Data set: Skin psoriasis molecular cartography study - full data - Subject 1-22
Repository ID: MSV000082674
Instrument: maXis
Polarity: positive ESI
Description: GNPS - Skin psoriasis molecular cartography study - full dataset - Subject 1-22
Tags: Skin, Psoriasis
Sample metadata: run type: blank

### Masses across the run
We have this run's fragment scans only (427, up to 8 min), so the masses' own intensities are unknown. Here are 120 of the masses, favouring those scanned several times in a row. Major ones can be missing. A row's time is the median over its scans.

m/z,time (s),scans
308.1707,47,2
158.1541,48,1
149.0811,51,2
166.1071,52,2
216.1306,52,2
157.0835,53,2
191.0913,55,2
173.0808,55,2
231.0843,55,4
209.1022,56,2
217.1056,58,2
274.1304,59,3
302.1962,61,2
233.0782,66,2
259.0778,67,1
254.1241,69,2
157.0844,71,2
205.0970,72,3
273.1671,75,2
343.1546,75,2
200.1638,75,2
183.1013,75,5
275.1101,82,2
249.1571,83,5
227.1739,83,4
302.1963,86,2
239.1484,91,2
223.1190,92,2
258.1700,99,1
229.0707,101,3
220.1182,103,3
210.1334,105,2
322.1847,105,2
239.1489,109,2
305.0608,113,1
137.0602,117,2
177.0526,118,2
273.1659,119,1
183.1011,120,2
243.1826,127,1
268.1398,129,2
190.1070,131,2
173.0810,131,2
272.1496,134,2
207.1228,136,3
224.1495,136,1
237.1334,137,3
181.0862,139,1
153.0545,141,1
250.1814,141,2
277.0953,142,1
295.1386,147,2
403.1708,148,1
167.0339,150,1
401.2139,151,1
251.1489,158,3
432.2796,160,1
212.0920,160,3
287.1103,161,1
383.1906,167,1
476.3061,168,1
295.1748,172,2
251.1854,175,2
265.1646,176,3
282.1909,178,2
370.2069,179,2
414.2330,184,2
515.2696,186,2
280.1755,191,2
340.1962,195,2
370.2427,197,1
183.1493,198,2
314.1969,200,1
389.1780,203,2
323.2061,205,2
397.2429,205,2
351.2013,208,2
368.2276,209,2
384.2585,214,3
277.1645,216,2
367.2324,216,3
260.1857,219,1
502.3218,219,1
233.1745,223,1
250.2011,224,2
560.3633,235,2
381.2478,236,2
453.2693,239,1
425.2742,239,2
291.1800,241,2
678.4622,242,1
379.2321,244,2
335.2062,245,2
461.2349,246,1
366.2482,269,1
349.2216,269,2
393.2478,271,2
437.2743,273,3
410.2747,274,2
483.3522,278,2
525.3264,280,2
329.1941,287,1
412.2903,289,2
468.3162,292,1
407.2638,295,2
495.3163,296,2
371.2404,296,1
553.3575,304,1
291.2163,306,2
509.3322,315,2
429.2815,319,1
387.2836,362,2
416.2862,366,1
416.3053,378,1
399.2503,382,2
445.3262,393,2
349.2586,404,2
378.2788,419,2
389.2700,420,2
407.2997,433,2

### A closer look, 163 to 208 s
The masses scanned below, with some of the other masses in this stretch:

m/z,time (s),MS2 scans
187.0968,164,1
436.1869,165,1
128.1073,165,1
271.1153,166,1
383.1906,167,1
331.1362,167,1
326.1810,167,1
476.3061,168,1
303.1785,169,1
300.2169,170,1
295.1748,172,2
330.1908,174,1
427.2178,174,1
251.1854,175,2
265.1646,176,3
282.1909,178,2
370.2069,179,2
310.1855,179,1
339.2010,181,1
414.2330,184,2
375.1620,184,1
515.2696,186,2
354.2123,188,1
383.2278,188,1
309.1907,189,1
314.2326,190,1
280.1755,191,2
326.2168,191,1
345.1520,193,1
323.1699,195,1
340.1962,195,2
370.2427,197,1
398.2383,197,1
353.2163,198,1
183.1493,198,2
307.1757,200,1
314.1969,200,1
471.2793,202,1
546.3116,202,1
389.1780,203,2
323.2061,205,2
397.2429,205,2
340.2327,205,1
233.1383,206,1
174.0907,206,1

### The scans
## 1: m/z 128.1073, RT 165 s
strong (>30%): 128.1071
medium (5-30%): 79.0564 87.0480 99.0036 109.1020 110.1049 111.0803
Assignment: The ion is C7H14NO+.

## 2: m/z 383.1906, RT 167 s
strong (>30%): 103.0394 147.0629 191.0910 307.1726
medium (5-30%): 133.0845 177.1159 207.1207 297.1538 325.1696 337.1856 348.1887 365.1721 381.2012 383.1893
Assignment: Best ion formula, uncertain: C16H31O10+. This ion alone may not settle the call.

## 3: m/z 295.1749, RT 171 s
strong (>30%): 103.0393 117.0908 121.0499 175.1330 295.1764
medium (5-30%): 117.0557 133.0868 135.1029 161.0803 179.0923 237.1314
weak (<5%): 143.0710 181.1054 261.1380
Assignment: Ion C13H27O7+, likely [M+H]+ of C13H26O7; structure open.
Peaks: 103.0393: C4H7O3+; 117.0557: C5H9O3+; 117.0908: C6H13O2+; 121.0499: C4H9O4+; 133.0868: C6H13O3+; 143.0710: C7H11O3+; 161.0803: C7H13O4+; 175.1330: C9H19O3+; 179.0923: C7H15O5+; 237.1314: C10H21O6+; 295.1764: C13H27O7+ (precursor)

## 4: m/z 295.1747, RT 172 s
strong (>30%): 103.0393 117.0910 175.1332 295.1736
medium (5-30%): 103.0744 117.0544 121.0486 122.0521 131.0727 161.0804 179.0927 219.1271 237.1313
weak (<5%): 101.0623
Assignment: Ion C13H27O7+, likely [M+H]+ of C13H26O7; structure open.
Peaks: 103.0393: C4H7O3+; 103.0744: C5H11O2+; 117.0544: C5H9O3+; 117.0910: C6H13O2+; 121.0486: C4H9O4+; 161.0804: C7H13O4+; 175.1332: C9H19O3+; 237.1313: C10H21O6+; 295.1736: C13H27O7+ (precursor)

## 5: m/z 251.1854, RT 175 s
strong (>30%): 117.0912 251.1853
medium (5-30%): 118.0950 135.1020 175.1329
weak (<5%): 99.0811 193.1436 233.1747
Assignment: Ion C12H27O5+, likely [M+H]+ of C12H26O5; structure open. Class: Organooxygen compounds.
Structure candidates for C12H26O5 [M+H]+, most likely first: 29% CC(O)COCC(C)OC(C)COCC(C)O; 18% Tetrapropylene glycol, CC(O)COC(C)COC(C)COC(C)CO; 17% CC(O)COC(C)COCC(C)OCC(C)O; 9% 1-[2-[2-(2-hydroxypropoxy)propoxy]propoxy]propan-2-ol, CC(O)COCC(C)OCC(C)OCC(C)O; 9% 3-[3-[3-(3-hydroxypropoxy)propoxy]propoxy]propan-1-ol, OCCCOCCCOCCCOCCCO; 18% not listed
Peaks: 99.0811: C6H11O+; 117.0912: C6H13O2+; 135.1020: C6H15O3+; 175.1329: C9H19O3+; 193.1436: C9H21O4+; 251.1853: C12H27O5+ (precursor)

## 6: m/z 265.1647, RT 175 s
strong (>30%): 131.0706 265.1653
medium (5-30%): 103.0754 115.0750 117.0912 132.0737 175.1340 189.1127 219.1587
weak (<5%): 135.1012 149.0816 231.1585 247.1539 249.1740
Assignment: The ion is C12H25O6+.
Peaks: 103.0754: C5H11O2+; 115.0750: C6H11O2+; 117.0912: C6H13O2+; 131.0706: C6H11O3+; 175.1340: C9H19O3+; 189.1127: C9H17O4+; 219.1587: C11H23O4+; 265.1653: C12H25O6+ (precursor)

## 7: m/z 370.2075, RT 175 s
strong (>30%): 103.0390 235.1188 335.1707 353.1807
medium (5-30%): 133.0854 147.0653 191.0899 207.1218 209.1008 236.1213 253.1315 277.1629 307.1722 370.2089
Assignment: Mass differences fit NH3 to 353.1807, H2O + NH3 to 335.1707. Formula candidates: C15H32NO9+, score 0.81. If right, neutral C15H28O9, [M+NH4]+. Assuming C15H32NO9+: assigned product ions: 353.1807 C15H29O9+, 335.1707 C15H27O8+, 277.1629 C13H25O6+, 235.1188 C10H19O6+, 209.1008 C8H17O6+, 207.1218 C9H19O5+, 191.0899 C8H15O5+, 147.0653 C6H11O4+, 133.0854 C6H13O3+, 103.0390 C4H7O3+.

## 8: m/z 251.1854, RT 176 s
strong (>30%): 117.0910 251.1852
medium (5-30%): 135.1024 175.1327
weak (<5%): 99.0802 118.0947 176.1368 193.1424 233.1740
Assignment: Ion C12H27O5+, likely [M+H]+ of C12H26O5; structure open. Class: Organooxygen compounds.
Structure candidates for C12H26O5 [M+H]+, most likely first: 29% CC(O)COCC(C)OC(C)COCC(C)O; 18% Tetrapropylene glycol, CC(O)COC(C)COC(C)COC(C)CO; 17% CC(O)COC(C)COCC(C)OCC(C)O; 9% 1-[2-[2-(2-hydroxypropoxy)propoxy]propoxy]propan-2-ol, CC(O)COCC(C)OCC(C)OCC(C)O; 9% 3-[3-[3-(3-hydroxypropoxy)propoxy]propoxy]propan-1-ol, OCCCOCCCOCCCOCCCO; 18% not listed
Peaks: 99.0802: C6H11O+; 117.0910: C6H13O2+; 135.1024: C6H15O3+; 175.1327: C9H19O3+; 193.1424: C9H21O4+; 251.1852: C12H27O5+ (precursor)

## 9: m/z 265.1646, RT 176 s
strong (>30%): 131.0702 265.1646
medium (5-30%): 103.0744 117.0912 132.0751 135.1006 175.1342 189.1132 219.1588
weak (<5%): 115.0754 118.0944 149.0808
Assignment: The ion is C12H25O6+.
Peaks: 103.0744: C5H11O2+; 117.0912: C6H13O2+; 131.0702: C6H11O3+; 135.1006: C6H15O3+; 189.1132: C9H17O4+; 219.1588: C11H23O4+; 265.1646: C12H25O6+ (precursor)

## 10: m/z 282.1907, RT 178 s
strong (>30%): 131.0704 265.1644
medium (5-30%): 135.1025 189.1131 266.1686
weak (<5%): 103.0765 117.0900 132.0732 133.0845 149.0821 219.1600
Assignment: Ion C12H28NO6+, likely [M+NH4]+ of C12H24O6; structure open.
Structure candidates for C12H24O6 [M+NH4]+, most likely first: 14% CC(O)COC(C)COC(C)COC(C)C(=O)O (in silico); 86% not listed
Peaks: 131.0704: C6H11O3+; 135.1025: C6H15O3+; 189.1131: C9H17O4+; 219.1600: C11H23O4+; 265.1644: C12H25O6+

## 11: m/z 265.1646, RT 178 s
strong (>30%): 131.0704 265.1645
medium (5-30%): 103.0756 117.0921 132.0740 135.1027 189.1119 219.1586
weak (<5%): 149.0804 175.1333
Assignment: Comes out with scan 10, and the two masses fit one molecule, C12H24O6, as [M+NH4]+ there and [M+H]+ here. So this ion is probably C12H25O6+.
Peaks: 103.0756: C5H11O2+; 117.0921: C6H13O2+; 131.0704: C6H11O3+; 175.1333: C9H19O3+; 189.1119: C9H17O4+; 219.1586: C11H23O4+; 265.1645: C12H25O6+ (precursor)

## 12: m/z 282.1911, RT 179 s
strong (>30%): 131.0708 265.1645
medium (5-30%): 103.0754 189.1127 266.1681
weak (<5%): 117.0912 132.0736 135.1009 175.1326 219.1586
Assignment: Ion C12H28NO6+, likely [M+NH4]+ of C12H24O6; structure open.
Structure candidates for C12H24O6 [M+NH4]+, most likely first: 14% CC(O)COC(C)COC(C)COC(C)C(=O)O (in silico); 86% not listed
Peaks: 103.0754: C5H11O2+; 117.0912: C6H13O2+; 131.0708: C6H11O3+; 189.1127: C9H17O4+; 265.1645: C12H25O6+

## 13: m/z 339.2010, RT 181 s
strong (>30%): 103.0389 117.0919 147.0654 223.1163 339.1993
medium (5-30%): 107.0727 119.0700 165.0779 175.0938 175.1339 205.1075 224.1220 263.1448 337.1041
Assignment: Ion C15H31O8+, likely [M+H]+ of C15H30O8; structure open.
Peaks: 103.0389: C4H7O3+; 117.0919: C6H13O2+; 119.0700: C5H11O3+; 147.0654: C6H11O4+; 175.1339: C9H19O3+; 205.1075: C9H17O5+; 223.1163: C9H19O6+; 339.1993: C15H31O8+ (precursor)

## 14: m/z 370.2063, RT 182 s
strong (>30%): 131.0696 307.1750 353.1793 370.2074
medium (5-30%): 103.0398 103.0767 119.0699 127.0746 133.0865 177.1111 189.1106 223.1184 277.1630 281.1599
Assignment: Best ion formula, uncertain: C15H32NO9+. This spectrum alone may not be enough to confirm it.
Structure candidates for C15H28O9 [M+NH4]+, most likely first: 12% COC(=O)CCOCCOCCOCCOCCOCC(=O)OC; 8% COC(=O)CCOCCOCCOCCOCCOCCC(=O)O; 6% CCOC(=O)COCCOCCOCCOCCOCC(=O)OC (in silico); 74% not listed
Peaks: 103.0398: C4H7O3+; 119.0699: C5H11O3+; 127.0746: C7H11O2+; 131.0696: C6H11O3+; 133.0865: C6H13O3+; 177.1111: C8H17O4+; 189.1106: C9H17O4+; 223.1184: C9H19O6+; 277.1630: C13H25O6+; 281.1599: C12H25O7+; 307.1750: C14H27O7+; 353.1793: C15H29O9+; 370.2074: C15H32NO9+ (precursor)

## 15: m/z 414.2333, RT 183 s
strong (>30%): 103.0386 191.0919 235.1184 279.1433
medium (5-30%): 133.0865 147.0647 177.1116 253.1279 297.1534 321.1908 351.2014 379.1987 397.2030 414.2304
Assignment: Ion C17H36NO10+, likely [M+NH4]+ of C17H32O10; structure open. Class: Carboxylic acids and derivatives.
Peaks: 103.0386: C4H7O3+; 133.0865: C6H13O3+; 147.0647: C6H11O4+; 177.1116: C8H17O4+; 191.0919: C8H15O5+; 235.1184: C10H19O6+; 253.1279: C10H21O7+; 279.1433: C12H23O7+; 297.1534: C12H25O8+; 321.1908: C15H29O7+; 351.2014: C16H31O8+; 379.1987: C17H31O9+; 414.2304: C17H36NO10+ (precursor)

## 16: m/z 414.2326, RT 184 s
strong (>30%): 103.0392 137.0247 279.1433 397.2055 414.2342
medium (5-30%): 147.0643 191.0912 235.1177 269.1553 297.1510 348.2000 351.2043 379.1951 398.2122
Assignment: The ion is C17H36NO10+. Class: Carboxylic acids and derivatives.
Peaks: 103.0392: C4H7O3+; 147.0643: C6H11O4+; 191.0912: C8H15O5+; 235.1177: C10H19O6+; 279.1433: C12H23O7+; 348.2000: C16H30NO7+; 379.1951: C17H31O9+; 397.2055: C17H33O10+; 414.2342: C17H36NO10+ (precursor)

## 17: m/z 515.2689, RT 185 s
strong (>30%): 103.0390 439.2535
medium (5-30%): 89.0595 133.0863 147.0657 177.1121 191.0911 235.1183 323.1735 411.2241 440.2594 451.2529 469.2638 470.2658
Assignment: Ion C22H43O13+, likely [M+H]+ of C22H42O13; structure open. Class: Carboxylic acids and derivatives.
Peaks: 89.0595: C4H9O2+; 103.0390: C4H7O3+; 133.0863: C6H13O3+; 147.0657: C6H11O4+; 177.1121: C8H17O4+; 191.0911: C8H15O5+; 235.1183: C10H19O6+; 411.2241: C18H35O10+; 439.2535: C20H39O10+; 451.2529: C21H39O10+; 469.2638: C21H41O11+

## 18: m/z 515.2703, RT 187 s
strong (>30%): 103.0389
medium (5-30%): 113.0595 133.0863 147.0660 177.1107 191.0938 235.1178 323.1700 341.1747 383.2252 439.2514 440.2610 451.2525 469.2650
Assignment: Ion C22H43O13+, likely [M+H]+ of C22H42O13; structure open. Class: Carboxylic acids and derivatives.
Peaks: 103.0389: C4H7O3+; 113.0595: C6H9O2+; 133.0863: C6H13O3+; 147.0660: C6H11O4+; 177.1107: C8H17O4+; 235.1178: C10H19O6+; 323.1700: C14H27O8+; 383.2252: C17H35O9+; 439.2514: C20H39O10+; 451.2525: C21H39O10+; 469.2650: C21H41O11+

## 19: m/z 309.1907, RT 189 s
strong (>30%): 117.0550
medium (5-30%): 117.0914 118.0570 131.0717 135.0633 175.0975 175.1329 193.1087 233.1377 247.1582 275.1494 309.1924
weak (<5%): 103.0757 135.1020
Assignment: Ion C14H29O7+, likely [M+H]+ of C14H28O7; structure open.
Peaks: 117.0550: C5H9O3+; 117.0914: C6H13O2+; 135.1020: C6H15O3+; 175.0975: C8H15O4+; 175.1329: C9H19O3+; 233.1377: C11H21O5+; 275.1494: C13H23O6+; 309.1924: C14H29O7+ (precursor)

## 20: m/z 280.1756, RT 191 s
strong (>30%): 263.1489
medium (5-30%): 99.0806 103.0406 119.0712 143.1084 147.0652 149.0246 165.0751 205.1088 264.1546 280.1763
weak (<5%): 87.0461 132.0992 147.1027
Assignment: Ion C12H26NO6+, likely [M+NH4]+ of C12H22O6; structure open.
Peaks: 99.0806: C6H11O+; 119.0712: C5H11O3+; 147.0652: C6H11O4+; 165.0751: C6H13O5+; 263.1489: C12H23O6+; 280.1763: C12H26NO6+ (precursor)

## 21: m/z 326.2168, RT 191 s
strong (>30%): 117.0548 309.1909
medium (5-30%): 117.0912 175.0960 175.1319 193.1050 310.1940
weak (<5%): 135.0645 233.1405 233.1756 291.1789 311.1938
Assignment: Comes out with scan 19, and together they fit one molecule, C14H28O7, as [M+H]+ there and [M+NH4]+ here. So this ion is probably C14H32NO7+.
Peaks: 117.0548: C5H9O3+; 117.0912: C6H13O2+; 175.0960: C8H15O4+; 175.1319: C9H19O3+; 309.1909: C14H29O7+

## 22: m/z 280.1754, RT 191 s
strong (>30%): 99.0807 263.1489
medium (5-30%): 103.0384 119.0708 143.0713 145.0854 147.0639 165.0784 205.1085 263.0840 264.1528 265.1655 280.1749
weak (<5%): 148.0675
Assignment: The ion is C12H26NO6+.
Peaks: 99.0807: C6H11O+; 103.0384: C4H7O3+; 119.0708: C5H11O3+; 143.0713: C7H11O3+; 145.0854: C7H13O3+; 147.0639: C6H11O4+; 165.0784: C9H11NO2+•; 263.1489: C12H23O6+; 280.1749: C12H26NO6+ (precursor)

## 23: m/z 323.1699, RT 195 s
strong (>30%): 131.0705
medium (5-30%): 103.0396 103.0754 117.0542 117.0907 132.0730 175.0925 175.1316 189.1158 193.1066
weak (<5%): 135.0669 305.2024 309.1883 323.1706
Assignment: Ion C14H27O8+, likely [M+H]+ of C14H26O8; structure open. This ion alone may not settle the call.
Peaks: 103.0396: C4H7O3+; 103.0754: C5H11O2+; 117.0542: C5H9O3+; 117.0907: C6H13O2+; 131.0705: C6H11O3+; 175.1316: C9H19O3+; 193.1066: C8H17O5+; 323.1706: C14H27O8+ (precursor)

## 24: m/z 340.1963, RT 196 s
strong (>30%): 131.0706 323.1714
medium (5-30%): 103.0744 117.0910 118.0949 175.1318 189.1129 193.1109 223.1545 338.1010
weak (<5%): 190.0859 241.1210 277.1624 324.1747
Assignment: Comes out with scan 23, and together they fit one molecule, C14H26O8, as [M+H]+ there and [M+NH4]+ here. The ion is then C14H30NO8+.
Peaks: 103.0744: C5H11O2+; 117.0910: C6H13O2+; 131.0706: C6H11O3+; 175.1318: C9H19O3+; 189.1129: C9H17O4+; 223.1545: C10H23O5+; 323.1714: C14H27O8+

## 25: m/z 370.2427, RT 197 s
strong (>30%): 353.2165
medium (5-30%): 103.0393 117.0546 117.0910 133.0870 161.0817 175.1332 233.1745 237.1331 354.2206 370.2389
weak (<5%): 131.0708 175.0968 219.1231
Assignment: Ion C16H36NO8+, likely [M+NH4]+ of C16H32O8; structure open.
Peaks: 103.0393: C4H7O3+; 117.0546: C5H9O3+; 117.0910: C6H13O2+; 133.0870: C6H13O3+; 161.0817: C7H13O4+; 175.1332: C9H19O3+; 233.1745: C12H25O4+; 237.1331: C10H21O6+; 353.2165: C16H33O8+; 370.2389: C16H36NO8+ (precursor)

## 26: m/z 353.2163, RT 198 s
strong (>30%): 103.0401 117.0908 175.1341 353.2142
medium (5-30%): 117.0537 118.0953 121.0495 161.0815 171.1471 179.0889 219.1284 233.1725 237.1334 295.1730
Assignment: Appears at about the same time as scan 25, and together they fit one molecule, C16H32O8, as [M+NH4]+ there and [M+H]+ here. That would make the ion C16H33O8+.
Peaks: 103.0401: C4H7O3+; 117.0537: C5H9O3+; 117.0908: C6H13O2+; 121.0495: C4H9O4+; 161.0815: C7H13O4+; 175.1341: C9H19O3+; 237.1334: C10H21O6+; 295.1730: C13H27O7+; 353.2142: C16H33O8+ (precursor)

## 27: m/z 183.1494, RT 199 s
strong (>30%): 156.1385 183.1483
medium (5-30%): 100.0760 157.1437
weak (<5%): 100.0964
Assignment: Ion C10H19N2O+, likely [M+H]+ of C10H18N2O; structure open.
Peaks: 100.0760: C5H10NO+; 156.1385: C9H18NO+; 183.1483: C10H19N2O+ (precursor)

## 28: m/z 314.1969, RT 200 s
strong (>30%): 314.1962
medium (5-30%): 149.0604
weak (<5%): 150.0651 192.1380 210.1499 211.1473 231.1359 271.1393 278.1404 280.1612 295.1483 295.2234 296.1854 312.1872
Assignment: Best formula C16H27NO5 as [M+H]+; not identified further.
Peaks: 149.0604: C9H9O2+; 192.1380: C12H18NO+; 210.1499: C12H20NO2+; 296.1854: C16H26NO4+; 314.1962: C16H28NO5+ (precursor)

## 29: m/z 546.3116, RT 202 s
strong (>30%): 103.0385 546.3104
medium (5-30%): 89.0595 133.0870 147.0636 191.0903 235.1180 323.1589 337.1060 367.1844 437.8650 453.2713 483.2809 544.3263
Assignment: Low-mass fragments fit 103.0385 C4H7O3+, 89.0595 C4H9O2+.

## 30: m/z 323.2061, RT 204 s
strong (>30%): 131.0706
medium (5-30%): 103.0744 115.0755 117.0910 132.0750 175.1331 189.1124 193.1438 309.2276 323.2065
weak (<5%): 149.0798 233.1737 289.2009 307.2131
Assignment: Ion C15H31O7+, likely [M+H]+ of C15H30O7; structure open.
Structure candidates for C15H30O7 [M+H]+, most likely first: 15% CC(O)COC(C)COC(C)COC(C)COC(C)C(=O)O (in silico); 3% CC(O)COC(C)COC(C)COC(C)COCCC(=O)O; 82% not listed
Peaks: 103.0744: C5H11O2+; 115.0755: C6H11O2+; 117.0910: C6H13O2+; 131.0706: C6H11O3+; 175.1331: C9H19O3+; 189.1124: C9H17O4+; 193.1438: C9H21O4+; 323.2065: C15H31O7+ (precursor)

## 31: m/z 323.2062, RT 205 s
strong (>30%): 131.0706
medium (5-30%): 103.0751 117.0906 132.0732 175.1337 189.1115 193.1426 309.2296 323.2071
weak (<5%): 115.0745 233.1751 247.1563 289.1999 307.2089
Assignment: Ion C15H31O7+, likely [M+H]+ of C15H30O7; structure open.
Structure candidates for C15H30O7 [M+H]+, most likely first: 15% CC(O)COC(C)COC(C)COC(C)COC(C)C(=O)O (in silico); 3% CC(O)COC(C)COC(C)COC(C)COCCC(=O)O; 82% not listed
Peaks: 103.0751: C5H11O2+; 115.0745: C6H11O2+; 117.0906: C6H13O2+; 131.0706: C6H11O3+; 175.1337: C9H19O3+; 189.1115: C9H17O4+; 193.1426: C9H21O4+; 323.2071: C15H31O7+ (precursor)

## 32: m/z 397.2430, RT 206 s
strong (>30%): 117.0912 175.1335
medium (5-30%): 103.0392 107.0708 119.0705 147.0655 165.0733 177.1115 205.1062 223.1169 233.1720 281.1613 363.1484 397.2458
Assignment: Ion C18H37O9+, likely [M+H]+ of C18H36O9; structure open.
Peaks: 103.0392: C4H7O3+; 107.0708: C4H11O3+; 117.0912: C6H13O2+; 119.0705: C5H11O3+; 147.0655: C6H11O4+; 175.1335: C9H19O3+; 177.1115: C8H17O4+; 205.1062: C9H17O5+; 223.1169: C9H19O6+; 281.1613: C12H25O7+; 397.2458: C18H37O9+ (precursor)

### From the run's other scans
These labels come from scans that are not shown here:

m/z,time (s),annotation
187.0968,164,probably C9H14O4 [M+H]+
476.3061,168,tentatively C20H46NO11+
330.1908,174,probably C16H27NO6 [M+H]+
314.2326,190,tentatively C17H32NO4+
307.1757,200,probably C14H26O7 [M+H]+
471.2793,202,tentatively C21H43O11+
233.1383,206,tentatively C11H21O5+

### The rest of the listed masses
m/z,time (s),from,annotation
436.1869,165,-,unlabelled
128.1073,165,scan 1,probably C7H14NO+
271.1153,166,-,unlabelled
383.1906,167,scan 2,tentatively C16H31O10+
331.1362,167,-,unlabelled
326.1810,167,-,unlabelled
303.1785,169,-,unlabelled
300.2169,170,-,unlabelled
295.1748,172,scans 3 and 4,probably C13H26O7 [M+H]+
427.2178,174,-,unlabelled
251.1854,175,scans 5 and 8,probably C12H26O5 [M+H]+
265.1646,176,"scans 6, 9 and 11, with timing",probably [M+H]+ of the molecule that gives 282.1909 (C12H24O6)
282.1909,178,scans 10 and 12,probably C12H24O6 [M+NH4]+
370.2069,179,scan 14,tentatively C15H32NO9+
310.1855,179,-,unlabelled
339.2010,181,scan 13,probably C15H30O8 [M+H]+
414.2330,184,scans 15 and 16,probably C17H32O10 [M+NH4]+
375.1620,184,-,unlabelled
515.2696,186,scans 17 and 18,probably C22H42O13 [M+H]+
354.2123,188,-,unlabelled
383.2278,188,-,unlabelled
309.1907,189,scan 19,"probably C14H28O7 [M+H]+, in a PEG-type series, so probably a contaminant"
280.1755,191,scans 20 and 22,probably C12H22O6 [M+NH4]+
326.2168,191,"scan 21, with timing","probably [M+NH4]+ of the molecule that gives 309.1907 (C14H28O7), in a PEG-type series, so probably a contaminant"
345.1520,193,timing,probably [M+Na]+ of the molecule that gives 323.1699 (C14H26O8)
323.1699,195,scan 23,probably C14H26O8 [M+H]+
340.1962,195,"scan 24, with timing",probably [M+NH4]+ of the molecule that gives 323.1699 (C14H26O8)
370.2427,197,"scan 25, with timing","probably [M+NH4]+ of the molecule that gives 353.2163 (C16H32O8), in a PEG-type series, so probably a contaminant"
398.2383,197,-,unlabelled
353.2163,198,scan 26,"probably C16H32O8 [M+H]+, in a PEG-type series, so probably a contaminant"
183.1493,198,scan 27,probably C10H18N2O [M+H]+
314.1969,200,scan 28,probably C16H27NO5 [M+H]+
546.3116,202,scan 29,unlabelled
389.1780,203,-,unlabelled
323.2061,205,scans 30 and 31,"probably C15H30O7 [M+H]+, in a PEG-type series, so probably a contaminant"
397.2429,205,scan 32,"probably C18H36O9 [M+H]+, in a PEG-type series, so probably a contaminant"
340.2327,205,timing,"probably [M+NH4]+ of the molecule that gives 323.2061 (C15H30O7), in a PEG-type series, so probably a contaminant"
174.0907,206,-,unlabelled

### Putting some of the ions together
- At 178 s, 2 masses probably come from one molecule, C12H24O6: 282.1909 [M+NH4]+ and 265.1646 [M+H]+.
- At 189 s, 2 masses probably come from one molecule, C14H28O7, in a PEG-type series, so probably a contaminant: 309.1907 [M+H]+ and 326.2168 [M+NH4]+.
- At 195 s, 3 masses probably come from one molecule, C14H26O8: 323.1699 [M+H]+, 345.1520 [M+Na]+ and 340.1962 [M+NH4]+.
- At 198 s, 2 masses probably come from one molecule, C16H32O8, in a PEG-type series, so probably a contaminant: 353.2163 [M+H]+ and 370.2427 [M+NH4]+.
- At 205 s, 2 masses probably come from one molecule, C15H30O7, in a PEG-type series, so probably a contaminant: 323.2061 [M+H]+ and 340.2327 [M+NH4]+.